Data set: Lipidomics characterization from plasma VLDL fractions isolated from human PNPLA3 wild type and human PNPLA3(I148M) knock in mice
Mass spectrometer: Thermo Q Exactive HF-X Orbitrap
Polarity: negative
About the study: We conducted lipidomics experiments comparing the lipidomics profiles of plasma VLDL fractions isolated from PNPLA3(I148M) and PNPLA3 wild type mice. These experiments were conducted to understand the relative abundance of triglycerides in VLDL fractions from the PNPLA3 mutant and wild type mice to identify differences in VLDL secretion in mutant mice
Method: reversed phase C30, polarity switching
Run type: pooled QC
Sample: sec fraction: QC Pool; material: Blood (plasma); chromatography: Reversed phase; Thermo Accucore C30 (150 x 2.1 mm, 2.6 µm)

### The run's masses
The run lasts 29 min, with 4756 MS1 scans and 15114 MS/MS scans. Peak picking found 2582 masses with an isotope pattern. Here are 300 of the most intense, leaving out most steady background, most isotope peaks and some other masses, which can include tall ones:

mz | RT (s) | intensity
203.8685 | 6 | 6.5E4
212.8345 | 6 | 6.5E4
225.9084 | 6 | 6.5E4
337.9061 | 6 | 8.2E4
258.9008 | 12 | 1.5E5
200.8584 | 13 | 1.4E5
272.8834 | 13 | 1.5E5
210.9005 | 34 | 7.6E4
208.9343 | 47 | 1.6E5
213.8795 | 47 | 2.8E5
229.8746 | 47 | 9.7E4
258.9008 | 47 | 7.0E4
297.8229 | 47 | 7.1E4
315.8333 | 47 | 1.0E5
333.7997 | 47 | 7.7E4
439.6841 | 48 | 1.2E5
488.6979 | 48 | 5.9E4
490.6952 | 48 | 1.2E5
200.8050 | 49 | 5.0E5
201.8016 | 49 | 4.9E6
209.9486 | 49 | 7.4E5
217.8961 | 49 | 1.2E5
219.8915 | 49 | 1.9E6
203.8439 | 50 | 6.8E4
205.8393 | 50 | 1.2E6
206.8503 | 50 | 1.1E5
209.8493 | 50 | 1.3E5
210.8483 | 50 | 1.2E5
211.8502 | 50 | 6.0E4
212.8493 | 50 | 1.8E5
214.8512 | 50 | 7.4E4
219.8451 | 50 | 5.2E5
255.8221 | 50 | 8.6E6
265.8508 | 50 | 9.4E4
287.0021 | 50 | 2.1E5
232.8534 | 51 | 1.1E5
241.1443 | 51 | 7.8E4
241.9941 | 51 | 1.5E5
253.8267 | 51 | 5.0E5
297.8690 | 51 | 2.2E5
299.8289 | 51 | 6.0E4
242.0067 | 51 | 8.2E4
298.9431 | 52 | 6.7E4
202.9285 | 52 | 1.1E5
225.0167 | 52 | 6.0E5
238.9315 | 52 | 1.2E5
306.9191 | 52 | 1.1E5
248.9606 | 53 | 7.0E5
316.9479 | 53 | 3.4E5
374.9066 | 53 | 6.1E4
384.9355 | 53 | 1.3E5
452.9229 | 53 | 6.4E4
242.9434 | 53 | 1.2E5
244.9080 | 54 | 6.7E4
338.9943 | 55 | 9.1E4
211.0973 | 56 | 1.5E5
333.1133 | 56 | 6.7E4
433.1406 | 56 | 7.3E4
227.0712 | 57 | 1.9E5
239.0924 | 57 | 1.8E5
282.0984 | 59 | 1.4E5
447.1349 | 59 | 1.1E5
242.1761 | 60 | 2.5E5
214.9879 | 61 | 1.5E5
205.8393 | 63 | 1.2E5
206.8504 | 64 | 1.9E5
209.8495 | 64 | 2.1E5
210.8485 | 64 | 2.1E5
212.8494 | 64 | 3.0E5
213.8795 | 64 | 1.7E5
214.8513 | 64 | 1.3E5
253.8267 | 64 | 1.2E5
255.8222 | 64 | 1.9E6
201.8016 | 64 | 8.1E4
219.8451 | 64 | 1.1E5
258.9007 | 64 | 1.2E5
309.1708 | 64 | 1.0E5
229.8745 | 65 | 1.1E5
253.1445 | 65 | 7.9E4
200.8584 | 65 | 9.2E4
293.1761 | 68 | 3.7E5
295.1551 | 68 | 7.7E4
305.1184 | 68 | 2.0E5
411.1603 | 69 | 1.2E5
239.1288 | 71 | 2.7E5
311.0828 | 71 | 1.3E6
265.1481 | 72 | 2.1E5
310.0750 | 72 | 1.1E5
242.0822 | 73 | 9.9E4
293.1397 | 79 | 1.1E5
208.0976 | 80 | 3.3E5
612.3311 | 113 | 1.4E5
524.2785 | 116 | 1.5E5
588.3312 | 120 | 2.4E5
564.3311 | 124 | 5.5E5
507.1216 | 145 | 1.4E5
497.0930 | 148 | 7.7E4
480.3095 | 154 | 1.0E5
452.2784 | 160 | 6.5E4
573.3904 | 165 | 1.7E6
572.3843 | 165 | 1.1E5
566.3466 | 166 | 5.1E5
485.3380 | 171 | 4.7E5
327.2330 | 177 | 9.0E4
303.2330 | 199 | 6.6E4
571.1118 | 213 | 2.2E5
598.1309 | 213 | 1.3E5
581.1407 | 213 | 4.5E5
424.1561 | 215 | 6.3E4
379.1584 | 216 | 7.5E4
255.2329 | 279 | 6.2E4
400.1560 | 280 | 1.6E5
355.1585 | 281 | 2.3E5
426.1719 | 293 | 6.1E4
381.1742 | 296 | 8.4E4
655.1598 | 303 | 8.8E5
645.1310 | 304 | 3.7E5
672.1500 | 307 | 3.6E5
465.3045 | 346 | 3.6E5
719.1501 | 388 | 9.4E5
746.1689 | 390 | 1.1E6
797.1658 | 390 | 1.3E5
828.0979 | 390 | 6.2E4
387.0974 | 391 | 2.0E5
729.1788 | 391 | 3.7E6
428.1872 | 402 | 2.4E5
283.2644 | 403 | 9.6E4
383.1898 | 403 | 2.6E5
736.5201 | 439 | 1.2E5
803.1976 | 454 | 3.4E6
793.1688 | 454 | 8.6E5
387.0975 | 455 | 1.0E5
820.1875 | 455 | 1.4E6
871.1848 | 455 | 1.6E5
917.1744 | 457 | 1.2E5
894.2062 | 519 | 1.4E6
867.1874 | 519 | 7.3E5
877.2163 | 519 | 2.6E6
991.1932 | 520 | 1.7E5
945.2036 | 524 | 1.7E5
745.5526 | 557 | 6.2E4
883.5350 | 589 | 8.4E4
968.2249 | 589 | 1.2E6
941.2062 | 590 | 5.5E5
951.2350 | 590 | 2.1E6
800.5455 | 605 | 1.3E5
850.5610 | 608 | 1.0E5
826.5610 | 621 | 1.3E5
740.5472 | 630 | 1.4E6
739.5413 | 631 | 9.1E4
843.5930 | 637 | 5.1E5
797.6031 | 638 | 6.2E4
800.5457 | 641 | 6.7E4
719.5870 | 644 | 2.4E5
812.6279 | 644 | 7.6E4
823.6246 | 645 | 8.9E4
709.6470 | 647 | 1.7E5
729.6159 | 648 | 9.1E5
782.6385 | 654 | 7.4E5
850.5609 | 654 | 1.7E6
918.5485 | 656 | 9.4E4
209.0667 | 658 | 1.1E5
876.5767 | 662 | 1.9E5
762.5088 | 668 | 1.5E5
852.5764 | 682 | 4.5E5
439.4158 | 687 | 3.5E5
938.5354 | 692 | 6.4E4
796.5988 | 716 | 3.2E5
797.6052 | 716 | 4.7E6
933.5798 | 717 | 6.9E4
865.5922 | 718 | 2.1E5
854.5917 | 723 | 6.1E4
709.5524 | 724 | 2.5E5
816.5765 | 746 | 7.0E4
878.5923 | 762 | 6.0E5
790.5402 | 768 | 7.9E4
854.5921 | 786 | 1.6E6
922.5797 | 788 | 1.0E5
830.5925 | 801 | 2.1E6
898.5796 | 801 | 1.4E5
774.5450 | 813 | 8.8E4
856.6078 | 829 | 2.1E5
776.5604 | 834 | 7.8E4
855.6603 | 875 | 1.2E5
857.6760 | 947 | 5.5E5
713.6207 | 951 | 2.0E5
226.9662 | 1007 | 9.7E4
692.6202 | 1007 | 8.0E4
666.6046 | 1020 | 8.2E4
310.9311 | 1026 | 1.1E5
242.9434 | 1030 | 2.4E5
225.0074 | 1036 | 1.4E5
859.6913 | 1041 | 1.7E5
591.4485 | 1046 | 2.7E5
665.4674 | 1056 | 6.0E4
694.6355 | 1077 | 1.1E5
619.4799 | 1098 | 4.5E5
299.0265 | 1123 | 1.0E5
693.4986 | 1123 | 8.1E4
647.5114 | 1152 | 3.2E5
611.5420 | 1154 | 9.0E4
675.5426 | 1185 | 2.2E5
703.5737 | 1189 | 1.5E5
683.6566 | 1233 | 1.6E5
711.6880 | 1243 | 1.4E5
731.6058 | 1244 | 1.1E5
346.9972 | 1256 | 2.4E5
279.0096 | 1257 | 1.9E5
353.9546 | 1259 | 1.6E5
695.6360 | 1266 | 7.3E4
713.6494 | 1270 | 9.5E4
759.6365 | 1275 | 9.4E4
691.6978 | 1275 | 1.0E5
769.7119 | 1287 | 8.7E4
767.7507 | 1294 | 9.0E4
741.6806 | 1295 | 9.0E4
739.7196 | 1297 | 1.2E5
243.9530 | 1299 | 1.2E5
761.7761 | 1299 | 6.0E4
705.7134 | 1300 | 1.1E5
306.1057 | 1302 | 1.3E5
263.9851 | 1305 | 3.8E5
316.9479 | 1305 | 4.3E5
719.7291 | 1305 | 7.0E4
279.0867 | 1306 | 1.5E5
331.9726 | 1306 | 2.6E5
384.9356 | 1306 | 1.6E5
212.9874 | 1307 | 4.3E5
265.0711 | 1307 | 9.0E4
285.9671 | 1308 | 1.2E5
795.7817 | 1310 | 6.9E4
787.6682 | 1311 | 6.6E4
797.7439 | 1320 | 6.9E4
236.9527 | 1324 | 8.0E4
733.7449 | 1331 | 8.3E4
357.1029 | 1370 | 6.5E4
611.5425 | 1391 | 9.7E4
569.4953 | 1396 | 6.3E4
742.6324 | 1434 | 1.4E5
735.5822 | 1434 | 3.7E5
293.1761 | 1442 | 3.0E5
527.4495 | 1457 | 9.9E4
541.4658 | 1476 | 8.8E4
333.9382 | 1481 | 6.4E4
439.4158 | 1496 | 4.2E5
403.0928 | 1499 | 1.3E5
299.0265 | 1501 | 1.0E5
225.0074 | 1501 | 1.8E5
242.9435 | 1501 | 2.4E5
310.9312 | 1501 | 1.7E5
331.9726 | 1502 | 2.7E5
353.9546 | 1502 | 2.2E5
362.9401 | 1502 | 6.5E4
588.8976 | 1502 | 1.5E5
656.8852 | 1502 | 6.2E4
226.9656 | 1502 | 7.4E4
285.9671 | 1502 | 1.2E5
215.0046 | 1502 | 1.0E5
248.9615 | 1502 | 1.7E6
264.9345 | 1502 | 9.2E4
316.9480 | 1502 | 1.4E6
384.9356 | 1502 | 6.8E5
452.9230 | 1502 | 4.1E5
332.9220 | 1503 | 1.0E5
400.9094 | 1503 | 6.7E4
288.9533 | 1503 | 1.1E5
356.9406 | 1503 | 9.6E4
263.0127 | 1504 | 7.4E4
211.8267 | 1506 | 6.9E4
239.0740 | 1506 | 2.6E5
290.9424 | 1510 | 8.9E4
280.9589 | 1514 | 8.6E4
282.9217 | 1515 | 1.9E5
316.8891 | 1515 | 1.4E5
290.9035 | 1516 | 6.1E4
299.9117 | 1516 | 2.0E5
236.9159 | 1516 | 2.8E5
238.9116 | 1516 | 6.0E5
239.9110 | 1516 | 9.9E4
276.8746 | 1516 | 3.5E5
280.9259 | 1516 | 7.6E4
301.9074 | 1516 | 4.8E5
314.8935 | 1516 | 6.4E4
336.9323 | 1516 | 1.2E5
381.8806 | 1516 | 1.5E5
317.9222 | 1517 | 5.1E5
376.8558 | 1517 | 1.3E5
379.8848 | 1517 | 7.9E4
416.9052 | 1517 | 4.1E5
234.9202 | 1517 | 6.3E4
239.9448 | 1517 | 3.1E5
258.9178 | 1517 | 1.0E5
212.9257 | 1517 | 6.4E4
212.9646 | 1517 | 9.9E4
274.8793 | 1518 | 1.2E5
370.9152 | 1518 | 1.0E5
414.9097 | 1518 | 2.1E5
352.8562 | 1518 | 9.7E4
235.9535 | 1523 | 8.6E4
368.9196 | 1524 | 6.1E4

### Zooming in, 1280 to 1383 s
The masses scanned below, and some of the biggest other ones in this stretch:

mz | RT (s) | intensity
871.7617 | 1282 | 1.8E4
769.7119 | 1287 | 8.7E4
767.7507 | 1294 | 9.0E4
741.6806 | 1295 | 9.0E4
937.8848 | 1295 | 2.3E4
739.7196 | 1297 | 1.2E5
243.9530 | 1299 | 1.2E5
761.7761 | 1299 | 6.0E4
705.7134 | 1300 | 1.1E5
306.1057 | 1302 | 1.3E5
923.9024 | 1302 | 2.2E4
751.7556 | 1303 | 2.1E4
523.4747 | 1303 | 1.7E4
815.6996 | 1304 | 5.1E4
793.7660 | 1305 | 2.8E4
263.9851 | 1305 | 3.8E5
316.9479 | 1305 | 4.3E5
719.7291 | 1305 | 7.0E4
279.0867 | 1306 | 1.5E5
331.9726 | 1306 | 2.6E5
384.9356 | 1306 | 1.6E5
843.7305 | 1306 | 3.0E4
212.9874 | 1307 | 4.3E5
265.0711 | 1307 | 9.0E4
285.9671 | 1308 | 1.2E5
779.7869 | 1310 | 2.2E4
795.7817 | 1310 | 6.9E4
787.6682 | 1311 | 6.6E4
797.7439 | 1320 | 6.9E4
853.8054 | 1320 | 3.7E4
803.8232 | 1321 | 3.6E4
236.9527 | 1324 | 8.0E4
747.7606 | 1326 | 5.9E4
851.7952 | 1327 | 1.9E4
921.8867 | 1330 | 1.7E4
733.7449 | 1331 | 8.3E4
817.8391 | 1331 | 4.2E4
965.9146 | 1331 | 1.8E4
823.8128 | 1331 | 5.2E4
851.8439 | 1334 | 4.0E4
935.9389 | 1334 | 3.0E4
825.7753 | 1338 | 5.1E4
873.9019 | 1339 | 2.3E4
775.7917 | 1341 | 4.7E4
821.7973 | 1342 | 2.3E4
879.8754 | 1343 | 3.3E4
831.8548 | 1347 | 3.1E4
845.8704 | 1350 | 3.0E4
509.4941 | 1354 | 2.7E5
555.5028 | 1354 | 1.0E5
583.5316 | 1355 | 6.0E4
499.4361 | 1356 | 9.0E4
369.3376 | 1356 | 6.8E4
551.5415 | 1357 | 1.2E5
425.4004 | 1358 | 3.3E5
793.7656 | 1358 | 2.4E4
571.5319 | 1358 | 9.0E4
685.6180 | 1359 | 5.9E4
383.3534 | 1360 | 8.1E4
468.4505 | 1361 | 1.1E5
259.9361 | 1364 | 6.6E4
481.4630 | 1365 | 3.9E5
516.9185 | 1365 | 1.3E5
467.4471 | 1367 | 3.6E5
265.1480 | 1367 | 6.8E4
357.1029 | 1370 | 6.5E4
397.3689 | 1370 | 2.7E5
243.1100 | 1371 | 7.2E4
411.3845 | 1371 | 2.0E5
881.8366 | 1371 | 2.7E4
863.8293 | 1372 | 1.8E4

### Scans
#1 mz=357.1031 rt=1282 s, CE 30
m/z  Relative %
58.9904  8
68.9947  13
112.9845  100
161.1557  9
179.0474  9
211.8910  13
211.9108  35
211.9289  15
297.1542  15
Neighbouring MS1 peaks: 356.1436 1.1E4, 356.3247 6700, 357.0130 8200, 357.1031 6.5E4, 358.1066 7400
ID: Tentative composition C11H18N4NaO8-. This ion alone may not settle the call.
Peak formulas, by exact mass:
- 68.9947 CH2NaO2-
- 112.9845 C2H2NaO4-

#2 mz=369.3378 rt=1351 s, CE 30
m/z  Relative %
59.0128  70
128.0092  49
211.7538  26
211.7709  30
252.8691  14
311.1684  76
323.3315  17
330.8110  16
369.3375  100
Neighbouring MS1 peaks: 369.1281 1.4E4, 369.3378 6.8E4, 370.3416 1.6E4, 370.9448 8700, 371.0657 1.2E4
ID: Tentative composition C23H45O3-. Much of the strong signal is not assigned to this ion.

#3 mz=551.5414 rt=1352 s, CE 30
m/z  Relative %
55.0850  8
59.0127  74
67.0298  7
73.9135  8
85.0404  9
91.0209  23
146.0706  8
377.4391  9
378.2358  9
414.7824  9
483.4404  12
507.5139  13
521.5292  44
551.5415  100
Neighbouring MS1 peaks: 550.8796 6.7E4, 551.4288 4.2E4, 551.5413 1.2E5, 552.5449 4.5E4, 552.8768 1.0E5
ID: Ion formula C36H71O3-; adduct and structure open.

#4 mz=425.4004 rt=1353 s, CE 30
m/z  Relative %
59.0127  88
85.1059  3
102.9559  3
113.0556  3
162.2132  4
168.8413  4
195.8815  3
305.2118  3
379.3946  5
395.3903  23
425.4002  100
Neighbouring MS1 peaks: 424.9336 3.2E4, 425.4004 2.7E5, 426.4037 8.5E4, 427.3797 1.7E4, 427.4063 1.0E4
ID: Ion formula C27H53O3-; adduct and structure open.

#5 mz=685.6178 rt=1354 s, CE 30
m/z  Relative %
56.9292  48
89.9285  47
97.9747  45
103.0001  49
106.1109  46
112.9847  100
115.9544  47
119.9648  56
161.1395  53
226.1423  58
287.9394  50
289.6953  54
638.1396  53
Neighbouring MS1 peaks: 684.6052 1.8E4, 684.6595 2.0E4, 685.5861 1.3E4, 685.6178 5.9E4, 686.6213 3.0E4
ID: Reads as inorganic or metal-containing ion.

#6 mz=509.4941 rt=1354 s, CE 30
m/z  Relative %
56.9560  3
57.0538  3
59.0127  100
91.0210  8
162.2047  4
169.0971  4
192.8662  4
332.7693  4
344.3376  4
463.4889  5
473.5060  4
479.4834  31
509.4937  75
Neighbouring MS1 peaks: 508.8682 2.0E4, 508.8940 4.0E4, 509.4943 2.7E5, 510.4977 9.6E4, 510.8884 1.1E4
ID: Tentative composition C33H65O3-.

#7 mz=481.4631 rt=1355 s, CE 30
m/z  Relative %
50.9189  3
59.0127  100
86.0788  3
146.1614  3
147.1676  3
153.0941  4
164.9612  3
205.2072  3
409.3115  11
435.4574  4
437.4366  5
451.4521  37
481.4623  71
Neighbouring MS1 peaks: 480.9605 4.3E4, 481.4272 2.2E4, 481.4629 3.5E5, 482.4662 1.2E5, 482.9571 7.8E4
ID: Ion formula C31H61O3-; adduct and structure open.

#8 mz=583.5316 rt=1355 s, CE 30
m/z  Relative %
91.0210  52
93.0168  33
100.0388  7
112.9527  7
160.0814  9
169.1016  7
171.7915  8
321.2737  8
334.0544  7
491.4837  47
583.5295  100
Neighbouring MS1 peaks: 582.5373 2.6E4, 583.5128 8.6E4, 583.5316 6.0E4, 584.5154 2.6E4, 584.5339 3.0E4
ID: Tentative composition C36H71O5-. This ion alone may not settle the call. The spectrum may be mixed.

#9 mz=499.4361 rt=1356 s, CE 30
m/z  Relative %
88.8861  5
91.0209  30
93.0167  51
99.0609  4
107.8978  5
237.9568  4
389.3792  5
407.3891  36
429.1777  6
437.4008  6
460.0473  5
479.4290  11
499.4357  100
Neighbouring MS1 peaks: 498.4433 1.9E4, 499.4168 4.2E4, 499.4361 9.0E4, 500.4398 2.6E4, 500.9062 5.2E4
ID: Tentative composition C30H59O5-. This ion alone may not settle the call.

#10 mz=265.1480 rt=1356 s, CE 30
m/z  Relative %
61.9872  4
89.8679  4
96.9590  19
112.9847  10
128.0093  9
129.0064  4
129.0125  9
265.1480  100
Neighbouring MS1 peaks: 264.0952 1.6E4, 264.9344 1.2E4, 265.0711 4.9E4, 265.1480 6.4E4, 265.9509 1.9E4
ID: Ion formula C12H25O4S-; adduct and structure open. The spectrum may be mixed.

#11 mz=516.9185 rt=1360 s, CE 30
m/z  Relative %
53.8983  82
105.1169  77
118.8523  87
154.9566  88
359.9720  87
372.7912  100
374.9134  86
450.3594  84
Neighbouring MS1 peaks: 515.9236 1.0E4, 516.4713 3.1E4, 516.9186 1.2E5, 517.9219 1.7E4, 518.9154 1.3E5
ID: Reads as inorganic or metal-containing ion.

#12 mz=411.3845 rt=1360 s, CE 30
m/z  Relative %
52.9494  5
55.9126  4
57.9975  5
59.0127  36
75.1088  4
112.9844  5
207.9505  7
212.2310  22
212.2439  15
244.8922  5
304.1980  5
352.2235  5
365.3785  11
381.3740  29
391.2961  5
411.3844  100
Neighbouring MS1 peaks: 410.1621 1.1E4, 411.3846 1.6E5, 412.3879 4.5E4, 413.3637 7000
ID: Tentative composition C26H51O3-.

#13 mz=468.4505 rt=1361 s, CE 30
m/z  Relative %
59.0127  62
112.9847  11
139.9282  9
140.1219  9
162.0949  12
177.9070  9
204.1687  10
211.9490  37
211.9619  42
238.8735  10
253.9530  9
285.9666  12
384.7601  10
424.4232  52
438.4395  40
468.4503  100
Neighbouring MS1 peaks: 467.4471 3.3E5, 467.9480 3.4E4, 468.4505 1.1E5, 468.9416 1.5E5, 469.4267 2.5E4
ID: Ion formula C30H59O3-; adduct and structure open. The selected precursor is its M+1 isotope peak. The spectrum may be mixed.

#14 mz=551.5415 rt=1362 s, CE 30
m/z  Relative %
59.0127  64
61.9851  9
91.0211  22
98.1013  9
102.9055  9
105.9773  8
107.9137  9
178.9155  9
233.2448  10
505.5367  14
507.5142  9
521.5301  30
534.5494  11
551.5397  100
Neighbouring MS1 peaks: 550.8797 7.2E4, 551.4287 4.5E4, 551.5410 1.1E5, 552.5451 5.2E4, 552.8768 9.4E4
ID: Ion formula C36H71O3-; adduct and structure open.

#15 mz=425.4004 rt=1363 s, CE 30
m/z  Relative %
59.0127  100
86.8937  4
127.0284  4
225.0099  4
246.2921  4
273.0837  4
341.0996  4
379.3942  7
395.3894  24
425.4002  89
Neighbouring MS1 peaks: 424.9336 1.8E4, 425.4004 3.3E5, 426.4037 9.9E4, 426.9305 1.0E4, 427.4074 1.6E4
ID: Ion formula C27H53O3-; adduct and structure open.

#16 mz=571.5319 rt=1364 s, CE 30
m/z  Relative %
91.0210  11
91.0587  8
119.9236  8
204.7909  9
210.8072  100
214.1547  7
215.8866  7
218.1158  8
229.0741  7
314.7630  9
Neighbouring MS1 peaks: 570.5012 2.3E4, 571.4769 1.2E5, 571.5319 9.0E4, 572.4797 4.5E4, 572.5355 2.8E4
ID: Reads as inorganic or metal-containing ion. The spectrum may be mixed.

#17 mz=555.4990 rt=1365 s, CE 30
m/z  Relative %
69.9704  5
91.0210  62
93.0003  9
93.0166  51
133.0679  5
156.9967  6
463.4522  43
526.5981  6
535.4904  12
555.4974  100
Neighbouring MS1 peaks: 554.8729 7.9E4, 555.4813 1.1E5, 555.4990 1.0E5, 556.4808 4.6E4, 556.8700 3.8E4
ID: Tentative composition C34H67O5-. This ion alone may not settle the call. The spectrum may be mixed.

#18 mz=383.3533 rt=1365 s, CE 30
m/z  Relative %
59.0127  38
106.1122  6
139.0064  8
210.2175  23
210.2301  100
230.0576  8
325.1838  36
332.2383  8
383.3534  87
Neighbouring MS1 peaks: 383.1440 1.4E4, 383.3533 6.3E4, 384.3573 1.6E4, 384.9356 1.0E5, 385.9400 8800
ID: Ion formula C24H47O3-; adduct and structure open. A better scan would help confirm this. Much of the strong signal is not assigned to this ion.

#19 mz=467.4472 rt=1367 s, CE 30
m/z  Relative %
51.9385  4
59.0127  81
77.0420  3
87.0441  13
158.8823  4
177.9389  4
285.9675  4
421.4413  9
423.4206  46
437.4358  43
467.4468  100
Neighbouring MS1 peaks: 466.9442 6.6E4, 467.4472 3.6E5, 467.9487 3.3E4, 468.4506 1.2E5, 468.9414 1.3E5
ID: Ion formula C30H59O3-; adduct and structure open. Class: Fatty Acyls.
Peak formulas, by exact mass:
- 87.0441 C4H7O2-
- 421.4413 C29H57O- (CH2O2 lost)
- 423.4206 C28H55O2- (C2H4O lost)
- 437.4358 C29H57O2- (CH2O lost)
- 467.4468 precursor

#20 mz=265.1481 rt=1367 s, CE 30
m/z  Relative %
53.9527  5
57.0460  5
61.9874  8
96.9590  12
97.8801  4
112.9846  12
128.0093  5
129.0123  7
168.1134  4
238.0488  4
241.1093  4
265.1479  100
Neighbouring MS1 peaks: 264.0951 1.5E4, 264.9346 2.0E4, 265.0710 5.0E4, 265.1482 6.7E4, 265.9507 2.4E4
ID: Ion formula C12H25O4S-; adduct and structure open. The spectrum may be mixed.

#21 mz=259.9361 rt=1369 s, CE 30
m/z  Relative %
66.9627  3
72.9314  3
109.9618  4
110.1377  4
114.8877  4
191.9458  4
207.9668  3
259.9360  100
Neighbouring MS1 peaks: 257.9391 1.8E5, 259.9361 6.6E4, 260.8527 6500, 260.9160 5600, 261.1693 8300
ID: Reads as inorganic or metal-containing ion.

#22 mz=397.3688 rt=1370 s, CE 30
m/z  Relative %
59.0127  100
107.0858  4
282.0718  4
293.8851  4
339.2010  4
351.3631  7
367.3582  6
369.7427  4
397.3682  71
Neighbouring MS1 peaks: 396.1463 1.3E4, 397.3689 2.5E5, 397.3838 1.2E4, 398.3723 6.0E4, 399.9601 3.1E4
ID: Ion formula C25H49O3-; adduct and structure open.

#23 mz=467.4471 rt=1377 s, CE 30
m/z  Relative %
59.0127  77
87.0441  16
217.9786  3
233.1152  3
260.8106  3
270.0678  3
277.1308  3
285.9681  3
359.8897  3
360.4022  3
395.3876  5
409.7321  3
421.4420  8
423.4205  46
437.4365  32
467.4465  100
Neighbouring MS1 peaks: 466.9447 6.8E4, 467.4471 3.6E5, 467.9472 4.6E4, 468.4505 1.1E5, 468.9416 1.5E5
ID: Ion formula C30H59O3-; adduct and structure open. Class: Fatty Acyls.
Peak formulas, by exact mass:
- 87.0441 C4H7O2-
- 395.3876 C26H51O2- (C4H8O lost)
- 423.4205 C28H55O2- (C2H4O lost)
- 437.4365 C29H57O2- (CH2O lost)
- 467.4465 precursor

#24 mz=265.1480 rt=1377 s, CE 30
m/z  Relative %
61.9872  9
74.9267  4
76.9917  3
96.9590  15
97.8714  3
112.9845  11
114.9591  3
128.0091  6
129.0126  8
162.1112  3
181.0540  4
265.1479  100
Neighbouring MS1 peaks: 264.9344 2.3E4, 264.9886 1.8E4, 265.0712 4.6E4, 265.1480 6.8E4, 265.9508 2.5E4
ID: Ion formula C12H25O4S-; adduct and structure open. The spectrum may be mixed.

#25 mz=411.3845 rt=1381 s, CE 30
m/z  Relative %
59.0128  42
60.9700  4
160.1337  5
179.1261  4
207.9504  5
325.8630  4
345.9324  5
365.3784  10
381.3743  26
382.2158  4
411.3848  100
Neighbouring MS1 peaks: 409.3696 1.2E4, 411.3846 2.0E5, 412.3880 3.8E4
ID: Neutral losses: CH2O2 to 365.3784.

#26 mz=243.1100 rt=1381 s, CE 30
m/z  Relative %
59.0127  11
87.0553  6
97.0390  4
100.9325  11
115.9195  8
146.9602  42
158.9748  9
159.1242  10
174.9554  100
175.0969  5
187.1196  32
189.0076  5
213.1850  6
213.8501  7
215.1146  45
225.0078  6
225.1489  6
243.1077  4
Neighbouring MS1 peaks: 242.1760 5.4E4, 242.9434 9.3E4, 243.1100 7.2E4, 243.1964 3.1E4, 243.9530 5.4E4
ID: Tentative composition C9H15N4O4-. This ion alone may not settle the call. Much of the strong signal is not assigned to this ion. The spectrum may be mixed.

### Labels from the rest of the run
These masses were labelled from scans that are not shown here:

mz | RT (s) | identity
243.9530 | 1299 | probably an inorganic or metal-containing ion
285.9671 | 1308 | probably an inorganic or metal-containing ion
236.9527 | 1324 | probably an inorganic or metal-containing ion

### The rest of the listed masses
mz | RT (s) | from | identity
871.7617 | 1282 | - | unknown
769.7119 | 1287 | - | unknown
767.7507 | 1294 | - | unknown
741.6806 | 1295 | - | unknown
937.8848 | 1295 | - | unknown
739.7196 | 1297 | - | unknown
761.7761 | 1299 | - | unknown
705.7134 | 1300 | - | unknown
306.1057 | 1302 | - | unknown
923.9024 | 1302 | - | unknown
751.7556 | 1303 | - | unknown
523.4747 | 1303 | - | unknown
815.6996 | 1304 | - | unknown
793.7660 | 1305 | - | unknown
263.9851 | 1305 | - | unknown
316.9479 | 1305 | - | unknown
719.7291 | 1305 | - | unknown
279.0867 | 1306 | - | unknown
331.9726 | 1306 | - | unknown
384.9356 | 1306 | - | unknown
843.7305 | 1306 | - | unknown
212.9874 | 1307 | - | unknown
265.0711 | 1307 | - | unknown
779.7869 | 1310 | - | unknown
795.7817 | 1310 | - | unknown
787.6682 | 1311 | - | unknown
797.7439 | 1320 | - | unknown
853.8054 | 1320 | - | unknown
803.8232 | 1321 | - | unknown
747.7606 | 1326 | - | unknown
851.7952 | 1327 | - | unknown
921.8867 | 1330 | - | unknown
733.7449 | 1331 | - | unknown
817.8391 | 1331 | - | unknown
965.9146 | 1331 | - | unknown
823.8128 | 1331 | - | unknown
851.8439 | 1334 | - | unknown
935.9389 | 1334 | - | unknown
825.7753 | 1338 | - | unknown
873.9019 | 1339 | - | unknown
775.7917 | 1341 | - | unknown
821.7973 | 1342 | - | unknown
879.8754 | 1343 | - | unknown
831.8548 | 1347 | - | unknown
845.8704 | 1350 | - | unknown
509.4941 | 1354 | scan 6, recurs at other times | tentatively C33H65O3- (perhaps background, or a peak's tail)
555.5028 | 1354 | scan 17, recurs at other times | tentatively C34H67O5- (the spectrum may be mixed) (perhaps background, or a peak's tail)
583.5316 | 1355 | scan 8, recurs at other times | tentatively C36H71O5- (the spectrum may be mixed) (perhaps background, or a peak's tail)
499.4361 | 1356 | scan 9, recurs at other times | tentatively C30H59O5- (perhaps background, or a peak's tail)
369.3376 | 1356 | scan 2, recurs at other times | tentatively C23H45O3- (the spectrum may be mixed) (perhaps background, or a peak's tail)
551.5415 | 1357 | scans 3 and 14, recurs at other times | probably C36H71O3- (perhaps background, or a peak's tail)
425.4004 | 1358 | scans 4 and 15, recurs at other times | probably C27H53O3- (perhaps background, or a peak's tail)
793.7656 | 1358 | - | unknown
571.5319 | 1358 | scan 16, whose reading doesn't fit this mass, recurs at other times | unknown (perhaps background, or a peak's tail)
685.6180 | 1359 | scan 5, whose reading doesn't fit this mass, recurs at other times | unknown (perhaps background, or a peak's tail)
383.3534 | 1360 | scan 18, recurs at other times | probably C24H47O3- (the spectrum may be mixed) (perhaps background, or a peak's tail)
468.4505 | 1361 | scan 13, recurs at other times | perhaps an isotope peak of C30H59O3- (perhaps background, or a peak's tail)
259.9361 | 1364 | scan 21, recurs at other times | probably an inorganic or metal-containing ion (perhaps background, or a peak's tail)
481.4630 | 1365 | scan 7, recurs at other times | probably C31H61O3- (perhaps background, or a peak's tail)
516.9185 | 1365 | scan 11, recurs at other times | probably an inorganic or metal-containing ion (perhaps background, or a peak's tail)
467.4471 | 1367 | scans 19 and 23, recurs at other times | C30H59O3- (perhaps background, or a peak's tail)
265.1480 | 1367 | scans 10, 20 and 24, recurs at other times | probably C12H25O4S- (the spectrum may be mixed) (perhaps background, or a peak's tail)
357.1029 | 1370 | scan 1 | tentatively C11H18N4NaO8-
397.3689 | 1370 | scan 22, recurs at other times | probably C25H49O3- (perhaps background, or a peak's tail)
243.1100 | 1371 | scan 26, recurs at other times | tentatively C9H15N4O4- (the spectrum may be mixed) (perhaps background, or a peak's tail)
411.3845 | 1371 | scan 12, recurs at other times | tentatively C26H51O3- (perhaps background, or a peak's tail)
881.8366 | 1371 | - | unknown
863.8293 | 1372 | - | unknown